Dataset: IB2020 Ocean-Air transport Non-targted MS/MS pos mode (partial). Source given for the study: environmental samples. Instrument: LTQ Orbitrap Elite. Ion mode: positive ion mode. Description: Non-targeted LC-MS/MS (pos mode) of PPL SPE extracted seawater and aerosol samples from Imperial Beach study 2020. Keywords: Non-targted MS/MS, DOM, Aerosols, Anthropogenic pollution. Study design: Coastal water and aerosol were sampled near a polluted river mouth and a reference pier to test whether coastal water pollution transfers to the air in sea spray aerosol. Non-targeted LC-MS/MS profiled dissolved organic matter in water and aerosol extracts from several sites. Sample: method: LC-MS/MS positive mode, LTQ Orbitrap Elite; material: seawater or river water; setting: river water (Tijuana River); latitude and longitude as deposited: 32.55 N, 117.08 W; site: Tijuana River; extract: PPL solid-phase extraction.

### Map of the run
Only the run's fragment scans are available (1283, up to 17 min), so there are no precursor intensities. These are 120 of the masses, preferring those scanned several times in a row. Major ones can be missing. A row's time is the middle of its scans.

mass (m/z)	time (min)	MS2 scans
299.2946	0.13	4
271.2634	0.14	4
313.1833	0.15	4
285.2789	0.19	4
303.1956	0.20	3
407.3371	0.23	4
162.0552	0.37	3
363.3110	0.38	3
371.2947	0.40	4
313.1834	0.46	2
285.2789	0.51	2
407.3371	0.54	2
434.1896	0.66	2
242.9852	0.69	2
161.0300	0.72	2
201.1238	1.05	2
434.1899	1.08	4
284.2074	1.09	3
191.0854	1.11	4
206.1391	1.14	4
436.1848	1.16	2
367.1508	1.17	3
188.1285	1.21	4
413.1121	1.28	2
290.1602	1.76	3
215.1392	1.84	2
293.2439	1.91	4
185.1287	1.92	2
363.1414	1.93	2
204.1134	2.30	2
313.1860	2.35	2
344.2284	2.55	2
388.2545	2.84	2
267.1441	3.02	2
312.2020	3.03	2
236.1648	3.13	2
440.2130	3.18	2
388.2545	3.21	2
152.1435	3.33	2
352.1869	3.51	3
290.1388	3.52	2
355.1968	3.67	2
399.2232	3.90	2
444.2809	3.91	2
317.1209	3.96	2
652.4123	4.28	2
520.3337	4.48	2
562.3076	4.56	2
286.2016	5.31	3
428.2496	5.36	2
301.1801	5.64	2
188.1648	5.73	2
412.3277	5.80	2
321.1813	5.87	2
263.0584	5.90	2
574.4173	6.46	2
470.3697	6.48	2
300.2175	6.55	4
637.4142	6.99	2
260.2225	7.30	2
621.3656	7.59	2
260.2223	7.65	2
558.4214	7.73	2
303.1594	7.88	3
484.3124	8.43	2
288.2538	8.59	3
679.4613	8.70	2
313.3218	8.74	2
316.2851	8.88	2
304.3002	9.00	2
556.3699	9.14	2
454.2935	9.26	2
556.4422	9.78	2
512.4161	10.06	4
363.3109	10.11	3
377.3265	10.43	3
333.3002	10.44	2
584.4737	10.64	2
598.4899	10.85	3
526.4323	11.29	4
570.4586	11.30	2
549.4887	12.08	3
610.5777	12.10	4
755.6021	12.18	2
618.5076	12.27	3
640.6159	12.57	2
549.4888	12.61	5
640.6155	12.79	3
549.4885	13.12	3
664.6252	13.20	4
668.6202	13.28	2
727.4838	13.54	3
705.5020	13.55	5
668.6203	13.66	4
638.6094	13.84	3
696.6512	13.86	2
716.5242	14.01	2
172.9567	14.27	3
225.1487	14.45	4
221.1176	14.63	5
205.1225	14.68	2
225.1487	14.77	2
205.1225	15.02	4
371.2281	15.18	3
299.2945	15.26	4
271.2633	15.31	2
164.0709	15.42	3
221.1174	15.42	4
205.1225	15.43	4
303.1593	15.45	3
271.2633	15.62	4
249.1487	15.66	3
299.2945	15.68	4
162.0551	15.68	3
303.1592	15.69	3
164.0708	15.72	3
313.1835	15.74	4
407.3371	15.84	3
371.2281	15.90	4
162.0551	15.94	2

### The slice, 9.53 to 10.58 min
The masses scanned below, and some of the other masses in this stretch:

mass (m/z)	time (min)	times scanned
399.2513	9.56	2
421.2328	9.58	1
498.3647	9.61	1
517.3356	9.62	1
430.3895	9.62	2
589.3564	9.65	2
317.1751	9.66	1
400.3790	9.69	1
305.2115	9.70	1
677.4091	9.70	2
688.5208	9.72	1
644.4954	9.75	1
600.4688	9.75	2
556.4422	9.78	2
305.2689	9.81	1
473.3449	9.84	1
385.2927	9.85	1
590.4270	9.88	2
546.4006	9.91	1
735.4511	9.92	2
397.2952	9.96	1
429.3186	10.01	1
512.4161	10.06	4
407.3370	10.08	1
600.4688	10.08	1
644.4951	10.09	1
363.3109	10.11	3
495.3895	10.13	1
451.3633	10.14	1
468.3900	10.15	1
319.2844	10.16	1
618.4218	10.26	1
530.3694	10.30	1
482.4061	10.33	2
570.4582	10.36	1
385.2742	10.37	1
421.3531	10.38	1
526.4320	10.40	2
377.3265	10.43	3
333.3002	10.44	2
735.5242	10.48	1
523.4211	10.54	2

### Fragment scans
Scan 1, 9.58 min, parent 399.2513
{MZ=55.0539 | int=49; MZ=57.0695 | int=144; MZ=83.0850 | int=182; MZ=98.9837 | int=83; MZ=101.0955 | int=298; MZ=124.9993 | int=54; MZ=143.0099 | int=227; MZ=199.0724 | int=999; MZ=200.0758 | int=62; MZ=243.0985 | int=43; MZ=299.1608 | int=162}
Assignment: C18H39O7P, seen as [M+H]+. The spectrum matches Tri(butoxyethyl)phosphate, CCCCOCCOP(=O)(OCCOCCCC)OCCOCCCC (MSI level 2). (Organic phosphoric acids and derivatives).
Fragment ions: 57.0695 = C4H9+ | 83.0850 = C6H11+ | 98.9837 = H4O4P+ | 101.0955 = C6H13O+ | 124.9993 = C2H6O4P+ | 143.0099 = C2H8O5P+ | 199.0724 = C6H16O5P+ | 243.0985 = C8H20O6P+ loss of C10H20O | 299.1608 = C12H28O6P+ loss of C6H12O

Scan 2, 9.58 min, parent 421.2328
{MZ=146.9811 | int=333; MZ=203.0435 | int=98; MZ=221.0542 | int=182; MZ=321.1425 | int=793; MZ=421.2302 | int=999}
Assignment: Comes out with scan 1, and together they fit one molecule, C18H39O7P, as [M+H]+ there and [M+Na]+ here. The ion is then C18H39NaO7P+.
Fragment ions: 146.9811 = C2H5NaO4P+ | 203.0435 = C6H13NaO4P+ | 221.0542 = C6H15NaO5P+ | 321.1425 = C12H27NaO6P+ loss of C6H12O | 421.2302 = C18H39NaO7P+ (precursor)

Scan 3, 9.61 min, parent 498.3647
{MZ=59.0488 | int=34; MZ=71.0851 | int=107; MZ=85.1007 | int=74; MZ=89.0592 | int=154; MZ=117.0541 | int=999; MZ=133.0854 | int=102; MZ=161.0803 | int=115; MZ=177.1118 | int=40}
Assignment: Likely formula C24H48O9 ([M+NH4]+, ion C24H52NO9+). Class: Carboxylic acids and derivatives.
Fragment ions: 71.0851 = C5H11+ | 85.1007 = C6H13+ | 89.0592 = C4H9O2+ | 117.0541 = C5H9O3+ | 133.0854 = C6H13O3+ | 161.0803 = C7H13O4+ | 177.1118 = C8H17O4+
Chance of each structure for C24H48O9 [M+NH4]+: CCCCCCCCCOCCOCCOCCOCCOCCOCCOCC(=O)OC (in silico) (22%) | something else (78%)

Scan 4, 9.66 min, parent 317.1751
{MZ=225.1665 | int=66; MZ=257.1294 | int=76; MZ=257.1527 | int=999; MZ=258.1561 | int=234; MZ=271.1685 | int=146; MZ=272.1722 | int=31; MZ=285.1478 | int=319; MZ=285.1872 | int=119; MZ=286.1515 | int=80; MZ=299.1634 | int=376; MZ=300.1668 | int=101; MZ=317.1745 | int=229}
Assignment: Ion formula C19H25O4+; adduct and structure open.
Fragment ions: 257.1527 = C17H21O2+ loss of C2H4O2 | 271.1685 = C18H23O2+ loss of CH2O2 | 285.1478 = C18H21O3+ loss of CH4O | 299.1634 = C19H23O3+ loss of H2O | 317.1745 = C19H25O4+ (precursor)
Chance of each structure for C19H24O4 [M+H]+: COC(=O)C1(C)CCCC2(C)c3cc(OC)ccc3C(=O)CC12 (18%) | something else (82%)

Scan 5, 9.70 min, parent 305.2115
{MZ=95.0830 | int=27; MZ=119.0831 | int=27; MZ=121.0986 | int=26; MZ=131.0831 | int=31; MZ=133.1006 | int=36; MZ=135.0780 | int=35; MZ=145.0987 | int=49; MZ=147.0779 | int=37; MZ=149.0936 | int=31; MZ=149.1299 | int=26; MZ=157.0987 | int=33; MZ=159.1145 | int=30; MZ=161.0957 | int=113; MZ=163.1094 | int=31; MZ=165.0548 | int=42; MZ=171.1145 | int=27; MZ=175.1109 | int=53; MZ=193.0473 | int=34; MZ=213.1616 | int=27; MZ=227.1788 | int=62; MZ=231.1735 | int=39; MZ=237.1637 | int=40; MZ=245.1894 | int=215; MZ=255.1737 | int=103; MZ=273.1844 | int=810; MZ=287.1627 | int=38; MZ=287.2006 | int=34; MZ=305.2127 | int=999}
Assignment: Precursor loses CH4O to 273.1844, C2H4O2 to 245.1894. Tentative formulas, best first: C19H29O3+, score 0.93. Assuming C19H29O3+: assigned product ions: 273.1844 C18H25O2+, 255.1737 C18H23O+, 245.1894 C17H25O+, 237.1637 C18H21+, 231.1735 C16H23O+, 227.1788 C17H23+, 175.1109 C12H15O+, 165.0548 C9H9O3+, 161.0957 C11H13O+, 133.1006 C10H13+.

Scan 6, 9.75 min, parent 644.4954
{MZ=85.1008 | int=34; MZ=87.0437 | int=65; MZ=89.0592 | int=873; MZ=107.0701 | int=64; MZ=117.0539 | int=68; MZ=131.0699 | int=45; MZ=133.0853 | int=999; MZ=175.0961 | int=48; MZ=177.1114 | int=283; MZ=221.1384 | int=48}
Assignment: Likely formula C32H66O11 ([M+NH4]+, ion C32H70NO11+). Class: Organooxygen compounds.
Fragment ions: 87.0437 = C4H7O2+ | 89.0592 = C4H9O2+ | 107.0701 = C4H11O3+ | 117.0539 = C5H9O3+ | 131.0699 = C6H11O3+ | 133.0853 = C6H13O3+ | 175.0961 = C8H15O4+ | 177.1114 = C8H17O4+ | 221.1384 = C10H21O5+
Chance of each structure for C32H66O11 [M+NH4]+: CCCCCCCCCCCCOCCOCCOCCOCCOCCOCCOCCOCCOCCOCCO (37%) | CC(C)CC(C)CC(CC(C)C)OCCOCCOCCOCCOCCOCCOCCOCCOCCOCCO (6%) | CCCCCCCCCCC(C)OCCOCCOCCOCCOCCOCCOCCOCCOCCOCCO (in silico) (4%) | something else (53%)

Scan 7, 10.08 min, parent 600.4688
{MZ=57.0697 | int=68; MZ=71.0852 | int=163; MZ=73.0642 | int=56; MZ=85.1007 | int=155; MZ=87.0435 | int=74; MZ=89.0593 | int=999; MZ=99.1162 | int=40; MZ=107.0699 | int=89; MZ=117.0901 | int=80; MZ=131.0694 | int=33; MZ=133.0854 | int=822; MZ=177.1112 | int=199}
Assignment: Level 2: Polidocanol | C30H62O10 | [M+NH4]+ | O(CCOCCOCCOCCO)CCOCCOCCOCCOCCOCCCCCCCCCCCC Chain, branch and double-bond positions are not determined. (Organic oxygen compounds > Organooxygen compounds).
Fragment ions: 57.0697 = C4H9+ | 71.0852 = C5H11+ | 73.0642 = C4H9O+ | 85.1007 = C6H13+ | 89.0593 = C4H9O2+ | 117.0901 = C6H13O2+ | 133.0854 = C6H13O3+ | 177.1112 = C8H17O4+

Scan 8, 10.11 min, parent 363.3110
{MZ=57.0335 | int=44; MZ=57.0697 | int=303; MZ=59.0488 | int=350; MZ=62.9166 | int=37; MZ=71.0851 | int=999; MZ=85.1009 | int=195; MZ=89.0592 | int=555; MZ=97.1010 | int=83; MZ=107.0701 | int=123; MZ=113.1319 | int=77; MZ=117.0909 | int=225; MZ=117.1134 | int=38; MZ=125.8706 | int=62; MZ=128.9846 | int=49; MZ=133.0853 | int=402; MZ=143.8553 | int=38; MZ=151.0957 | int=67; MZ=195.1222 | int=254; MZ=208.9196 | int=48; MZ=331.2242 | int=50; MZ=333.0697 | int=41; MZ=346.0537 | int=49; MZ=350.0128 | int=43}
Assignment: Likely formula C20H42O5 ([M+H]+, ion C20H43O5+). Class: Organooxygen compounds.
Fragment ions: 57.0335 = C3H5O+ | 57.0697 = C4H9+ | 59.0488 = C3H7O+ | 71.0851 = C5H11+ | 85.1009 = C6H13+ | 97.1010 = C7H13+ | 107.0701 = C4H11O3+ | 113.1319 = C8H17+ | 117.0909 = C6H13O2+ | 151.0957 = C6H15O4+ | 195.1222 = C8H19O5+ loss of C12H24
Chance of each structure for C20H42O5 [M+H]+: CCCCC(CC)COCC(C)OCC(C)OCC(C)OCC(C)O (17%) | CCCCCCCCOCC(C)OCC(C)OCC(C)OCC(C)O (14%) | 3,6,9,12-Tetraoxatetracosan-1-ol, CCCCCCCCCCCCOCCOCCOCCOCCO (7%) | 2-[2-[2-(2-octoxypropoxy)propoxy]propoxy]propan-1-ol, CCCCCCCCOC(C)COC(C)COC(C)COC(C)CO (4%) | CCCCC(CC)COC(C)COC(C)COC(C)COC(C)CO (3%) | something else (55%)

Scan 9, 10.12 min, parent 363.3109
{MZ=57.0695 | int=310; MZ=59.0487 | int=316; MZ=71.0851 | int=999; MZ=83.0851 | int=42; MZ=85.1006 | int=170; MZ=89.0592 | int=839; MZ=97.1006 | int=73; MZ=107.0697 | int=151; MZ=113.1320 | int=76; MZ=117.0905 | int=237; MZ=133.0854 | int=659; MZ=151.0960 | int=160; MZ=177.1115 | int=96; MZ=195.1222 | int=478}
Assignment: C20H42O5, [M+H]+: 3,6,9,12-Tetraoxatetracosan-1-ol or an isomer (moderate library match). CCCCCCCCCCCCOCCOCCOCCOCCO Chain isomers are possible.
Fragment ions: 57.0695 = C4H9+ | 71.0851 = C5H11+ | 83.0851 = C6H11+ | 85.1006 = C6H13+ | 97.1006 = C7H13+ | 107.0697 = C4H11O3+ | 113.1320 = C8H17+ | 117.0905 = C6H13O2+ | 151.0960 = C6H15O4+ | 195.1222 = C8H19O5+ loss of C12H24

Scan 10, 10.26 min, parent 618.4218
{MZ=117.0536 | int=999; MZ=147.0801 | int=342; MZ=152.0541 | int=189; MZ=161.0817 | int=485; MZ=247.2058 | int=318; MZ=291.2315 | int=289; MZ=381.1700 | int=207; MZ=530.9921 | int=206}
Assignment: Likely formula C32H56O10 ([M+NH4]+, ion C32H60NO10+). Class: Phenol ethers.
Fragment ions: 117.0536 = C5H9O3+ | 147.0801 = C10H11O+ | 152.0541 = C4H10NO5+ | 291.2315 = C19H31O2+
Chance of each structure for C32H56O10 [M+NH4]+: CCCCCCCCCc1ccc(OCCOCCOCCOCCOCCOCCOCCOCC(=O)OC)cc1 (48%) | CCCCCCCCCc1ccc(OCCOCCOCCOCCOCCOCCOCCOCCC(=O)O)cc1 (24%) | something else (28%)

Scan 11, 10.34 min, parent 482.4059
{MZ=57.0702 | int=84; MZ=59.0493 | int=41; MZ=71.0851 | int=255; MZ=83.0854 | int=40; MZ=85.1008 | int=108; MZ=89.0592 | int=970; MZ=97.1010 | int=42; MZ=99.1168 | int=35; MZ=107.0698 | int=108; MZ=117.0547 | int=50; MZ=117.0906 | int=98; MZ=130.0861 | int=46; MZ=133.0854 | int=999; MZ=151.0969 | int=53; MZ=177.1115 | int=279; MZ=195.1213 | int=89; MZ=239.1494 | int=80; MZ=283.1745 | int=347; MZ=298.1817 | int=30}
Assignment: Likely formula C25H52O7 ([M+NH4]+, ion C25H56NO7+). Class: Organooxygen compounds.
Fragment ions: 57.0702 = C4H9+ | 59.0493 = C3H7O+ | 71.0851 = C5H11+ | 85.1008 = C6H13+ | 97.1010 = C7H13+ | 107.0698 = C4H11O3+ | 117.0547 = C5H9O3+ | 117.0906 = C6H13O2+ | 195.1213 = C8H19O5+ | 283.1745 = C12H27O7+ loss of C13H29N
Chance of each structure for C25H52O7 [M+NH4]+: CCCCCCCCCCCCCOCCOCCOCCOCCOCCOCCO (27%) | CCCCCCCCCCCC(C)OCCOCCOCCOCCOCCOCCO (in silico) (8%) | something else (65%)

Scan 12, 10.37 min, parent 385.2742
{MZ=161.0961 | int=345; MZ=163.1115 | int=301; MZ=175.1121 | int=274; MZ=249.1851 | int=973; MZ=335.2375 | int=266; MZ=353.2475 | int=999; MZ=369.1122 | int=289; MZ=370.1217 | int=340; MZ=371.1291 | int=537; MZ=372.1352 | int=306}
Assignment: Best ion formula, uncertain: C25H37O3+. May be an in-source fragment.

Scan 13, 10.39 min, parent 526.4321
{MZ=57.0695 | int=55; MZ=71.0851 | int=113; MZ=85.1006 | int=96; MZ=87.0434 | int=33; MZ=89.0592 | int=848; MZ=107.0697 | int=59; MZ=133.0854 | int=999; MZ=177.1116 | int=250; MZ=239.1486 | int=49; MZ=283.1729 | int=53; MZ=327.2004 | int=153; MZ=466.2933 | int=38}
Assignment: Likely formula C27H56O8 ([M+NH4]+, ion C27H60NO8+). Class: Organooxygen compounds.
Fragment ions: 57.0695 = C4H9+ | 71.0851 = C5H11+ | 85.1006 = C6H13+ | 107.0697 = C4H11O3+ | 239.1486 = C10H23O6+ | 327.2004 = C14H31O8+ loss of C13H29N
Chance of each structure for C27H56O8 [M+NH4]+: CCCCCCCCCCCCCOCCOCCOCCOCCOCCOCCOCCO (19%) | CCCCCCCCCCCC(C)OCCOCCOCCOCCOCCOCCOCCO (in silico) (10%) | something else (71%)

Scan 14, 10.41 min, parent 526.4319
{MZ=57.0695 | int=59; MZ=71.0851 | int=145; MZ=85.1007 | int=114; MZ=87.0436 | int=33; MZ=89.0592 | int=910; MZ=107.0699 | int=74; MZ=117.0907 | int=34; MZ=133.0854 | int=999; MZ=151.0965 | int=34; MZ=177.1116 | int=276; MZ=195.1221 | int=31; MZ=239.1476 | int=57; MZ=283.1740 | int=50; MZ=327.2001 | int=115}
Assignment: [M+NH4]+ of C27H56O8; a weak lead is CCCCCCCCCCCCCOCCOCCOCCOCCOCCOCCOCCO or something close to it. Class: Organooxygen compounds.
Fragment ions: 57.0695 = C4H9+ | 71.0851 = C5H11+ | 85.1007 = C6H13+ | 107.0699 = C4H11O3+ | 239.1476 = C10H23O6+ | 283.1740 = C12H27O7+ | 327.2001 = C14H31O8+ loss of C13H29N
Chance of each structure for C27H56O8 [M+NH4]+: CCCCCCCCCCCCCOCCOCCOCCOCCOCCOCCOCCO (40%) | CC(C)CCCCCCCCCCOCCOCCOCCOCCOCCOCCOCCO (4%) | something else (56%)

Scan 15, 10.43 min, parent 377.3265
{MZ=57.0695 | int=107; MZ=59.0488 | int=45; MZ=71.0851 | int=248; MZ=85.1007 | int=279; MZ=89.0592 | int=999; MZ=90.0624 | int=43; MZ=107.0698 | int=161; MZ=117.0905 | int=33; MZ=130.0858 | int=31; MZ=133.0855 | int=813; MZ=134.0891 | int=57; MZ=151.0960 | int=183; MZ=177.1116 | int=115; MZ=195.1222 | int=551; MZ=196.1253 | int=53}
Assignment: [M+H]+ of C21H44O5; a weak lead is 2-[2-[2-(2-tridecoxyethoxy)ethoxy]ethoxy]ethanol, CCCCCCCCCCCCCOCCOCCOCCOCCO or something close to it. Class: Organooxygen compounds.
Fragment ions: 57.0695 = C4H9+ | 59.0488 = C3H7O+ | 71.0851 = C5H11+ | 85.1007 = C6H13+ | 107.0698 = C4H11O3+ | 151.0960 = C6H15O4+ | 195.1222 = C8H19O5+ loss of C13H26

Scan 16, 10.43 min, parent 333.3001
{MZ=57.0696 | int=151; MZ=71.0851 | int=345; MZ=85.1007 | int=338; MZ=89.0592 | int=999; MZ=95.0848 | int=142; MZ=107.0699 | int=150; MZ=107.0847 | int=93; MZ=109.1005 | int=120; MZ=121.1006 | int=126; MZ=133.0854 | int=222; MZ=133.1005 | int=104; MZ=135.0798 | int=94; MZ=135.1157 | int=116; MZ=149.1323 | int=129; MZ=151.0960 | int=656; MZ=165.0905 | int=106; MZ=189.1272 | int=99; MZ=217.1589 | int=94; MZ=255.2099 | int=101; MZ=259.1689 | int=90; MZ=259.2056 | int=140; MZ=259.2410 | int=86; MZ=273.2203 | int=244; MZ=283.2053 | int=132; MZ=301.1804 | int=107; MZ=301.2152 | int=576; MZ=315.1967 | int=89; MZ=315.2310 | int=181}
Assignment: [M+H]+ of C19H40O4; a weak lead is 2-[2-(2-tridecoxyethoxy)ethoxy]ethanol, CCCCCCCCCCCCCOCCOCCOCCO or something close to it. Class: Organooxygen compounds.
Fragment ions: 57.0696 = C4H9+ | 71.0851 = C5H11+ | 85.1007 = C6H13+ | 95.0848 = C7H11+ | 107.0699 = C4H11O3+ | 107.0847 = C8H11+ | 109.1005 = C8H13+ | 121.1006 = C9H13+ | 133.1005 = C10H13+ | 135.1157 = C10H15+ | 149.1323 = C11H17+ | 151.0960 = C6H15O4+ loss of C13H26

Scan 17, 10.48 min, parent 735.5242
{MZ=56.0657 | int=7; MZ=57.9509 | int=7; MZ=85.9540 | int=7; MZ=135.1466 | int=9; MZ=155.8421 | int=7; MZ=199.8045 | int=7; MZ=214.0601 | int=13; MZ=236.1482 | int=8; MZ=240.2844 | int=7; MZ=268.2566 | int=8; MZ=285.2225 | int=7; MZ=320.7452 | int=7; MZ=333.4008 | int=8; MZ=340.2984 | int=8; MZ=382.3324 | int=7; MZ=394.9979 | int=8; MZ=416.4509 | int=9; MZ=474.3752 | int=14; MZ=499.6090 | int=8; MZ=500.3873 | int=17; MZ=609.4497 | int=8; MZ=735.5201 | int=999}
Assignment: Best ion formula, uncertain: C37H76NaO12+. Another ion of the same compound would help confirm this.

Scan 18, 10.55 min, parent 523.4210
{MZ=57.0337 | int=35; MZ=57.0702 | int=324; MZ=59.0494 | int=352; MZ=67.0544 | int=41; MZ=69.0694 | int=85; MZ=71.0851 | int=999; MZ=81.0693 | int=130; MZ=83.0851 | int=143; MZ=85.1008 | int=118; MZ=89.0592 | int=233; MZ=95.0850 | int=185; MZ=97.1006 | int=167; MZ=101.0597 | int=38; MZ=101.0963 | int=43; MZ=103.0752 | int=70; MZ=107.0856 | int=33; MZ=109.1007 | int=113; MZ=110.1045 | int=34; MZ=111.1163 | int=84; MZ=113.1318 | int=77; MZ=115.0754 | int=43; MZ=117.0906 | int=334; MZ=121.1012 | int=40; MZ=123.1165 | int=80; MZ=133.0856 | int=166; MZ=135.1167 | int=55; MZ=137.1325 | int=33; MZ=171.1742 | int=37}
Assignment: Best ion formula, uncertain: C28H59O8+. Class: Organooxygen compounds.
Fragment ions: 57.0702 = C4H9+ | 59.0494 = C3H7O+ | 67.0544 = C5H7+ | 69.0694 = C5H9+ | 71.0851 = C5H11+ | 81.0693 = C6H9+ | 83.0851 = C6H11+ | 85.1008 = C6H13+ | 95.0850 = C7H11+ | 97.1006 = C7H13+ | 101.0963 = C6H13O+ | 103.0752 = C5H11O2+ | 109.1007 = C8H13+ | 111.1163 = C8H15+ | 113.1318 = C8H17+ | 115.0754 = C6H11O2+ | 117.0906 = C6H13O2+ | 121.1012 = C9H13+ | 123.1165 = C9H15+ | 135.1167 = C10H15+

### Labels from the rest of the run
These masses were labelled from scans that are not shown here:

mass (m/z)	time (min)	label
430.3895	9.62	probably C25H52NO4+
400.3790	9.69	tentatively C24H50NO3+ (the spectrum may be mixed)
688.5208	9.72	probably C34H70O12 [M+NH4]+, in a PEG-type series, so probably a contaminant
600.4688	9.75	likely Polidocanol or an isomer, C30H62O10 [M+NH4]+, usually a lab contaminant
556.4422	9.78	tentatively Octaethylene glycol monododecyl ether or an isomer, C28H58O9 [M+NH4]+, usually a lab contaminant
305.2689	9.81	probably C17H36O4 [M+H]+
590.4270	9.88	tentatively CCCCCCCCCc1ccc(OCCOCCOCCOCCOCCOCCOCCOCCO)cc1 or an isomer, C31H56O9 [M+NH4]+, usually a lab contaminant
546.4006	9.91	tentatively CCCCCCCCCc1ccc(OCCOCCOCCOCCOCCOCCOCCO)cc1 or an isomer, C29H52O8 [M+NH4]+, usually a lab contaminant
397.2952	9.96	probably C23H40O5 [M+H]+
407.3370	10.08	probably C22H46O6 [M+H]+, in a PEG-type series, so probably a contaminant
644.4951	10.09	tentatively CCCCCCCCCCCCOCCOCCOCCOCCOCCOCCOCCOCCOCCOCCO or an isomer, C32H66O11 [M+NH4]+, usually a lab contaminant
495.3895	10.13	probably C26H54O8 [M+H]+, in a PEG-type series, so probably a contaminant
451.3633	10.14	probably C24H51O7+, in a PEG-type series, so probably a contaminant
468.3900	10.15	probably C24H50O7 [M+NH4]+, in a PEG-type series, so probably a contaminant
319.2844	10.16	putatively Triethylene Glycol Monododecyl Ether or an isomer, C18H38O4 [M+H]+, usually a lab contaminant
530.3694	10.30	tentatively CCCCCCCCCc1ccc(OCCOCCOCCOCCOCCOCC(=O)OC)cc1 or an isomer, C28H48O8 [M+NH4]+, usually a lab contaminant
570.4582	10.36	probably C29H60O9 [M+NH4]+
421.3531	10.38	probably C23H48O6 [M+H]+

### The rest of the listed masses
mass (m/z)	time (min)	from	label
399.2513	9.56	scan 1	putatively Tri(butoxyethyl)phosphate, C18H39O7P [M+H]+, usually a lab contaminant
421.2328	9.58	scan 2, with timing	probably [M+Na]+ of the molecule that gives 399.2513 (putatively Tri(butoxyethyl)phosphate), usually a lab contaminant
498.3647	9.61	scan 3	probably C24H48O9 [M+NH4]+
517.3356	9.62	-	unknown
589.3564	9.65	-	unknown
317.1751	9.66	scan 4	C19H25O4+
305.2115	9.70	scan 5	unknown
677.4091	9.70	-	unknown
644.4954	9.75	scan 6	probably C32H66O11 [M+NH4]+, in a PEG-type series, so probably a contaminant
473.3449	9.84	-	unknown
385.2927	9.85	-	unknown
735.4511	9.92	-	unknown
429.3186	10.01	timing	probably [M+Na]+ of the molecule that gives 407.3370 (C22H46O6), in a PEG-type series, so probably a contaminant
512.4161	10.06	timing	probably [M+NH4]+ of the molecule that gives 495.3895 (C26H54O8), in a PEG-type series, so probably a contaminant
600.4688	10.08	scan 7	putatively Polidocanol or an isomer, C30H62O10 [M+NH4]+, usually a lab contaminant
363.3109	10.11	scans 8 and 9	tentatively 3,6,9,12-Tetraoxatetracosan-1-ol or an isomer, C20H42O5 [M+H]+, usually a lab contaminant
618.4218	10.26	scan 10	probably C32H56O10 [M+NH4]+
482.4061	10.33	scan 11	probably C25H52O7 [M+NH4]+
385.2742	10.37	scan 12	tentatively C25H37O3+
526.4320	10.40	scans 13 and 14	tentatively CCCCCCCCCCCCCOCCOCCOCCOCCOCCOCCOCCO or an isomer, C27H56O8 [M+NH4]+, usually a lab contaminant
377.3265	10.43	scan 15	tentatively 2-[2-[2-(2-tridecoxyethoxy)ethoxy]ethoxy]ethanol or an isomer, C21H44O5 [M+H]+, usually a lab contaminant
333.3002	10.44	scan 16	tentatively 2-[2-(2-tridecoxyethoxy)ethoxy]ethanol or an isomer, C19H40O4 [M+H]+, usually a lab contaminant
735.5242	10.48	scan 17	tentatively C37H76NaO12+
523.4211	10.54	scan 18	tentatively C28H59O8+

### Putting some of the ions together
- At 9.56 min, 2 masses probably come from one molecule, putatively Tri(butoxyethyl)phosphate (C18H39O7P), usually a lab contaminant: 399.2513 [M+H]+ and 421.2328 [M+Na]+.
- At 10.08 min, 2 masses probably come from one molecule, C22H46O6, in a PEG-type series, so probably a contaminant: 407.3370 [M+H]+ and 429.3186 [M+Na]+.
- At 10.13 min, 2 masses probably come from one molecule, C26H54O8, in a PEG-type series, so probably a contaminant: 495.3895 [M+H]+ and 512.4161 [M+NH4]+.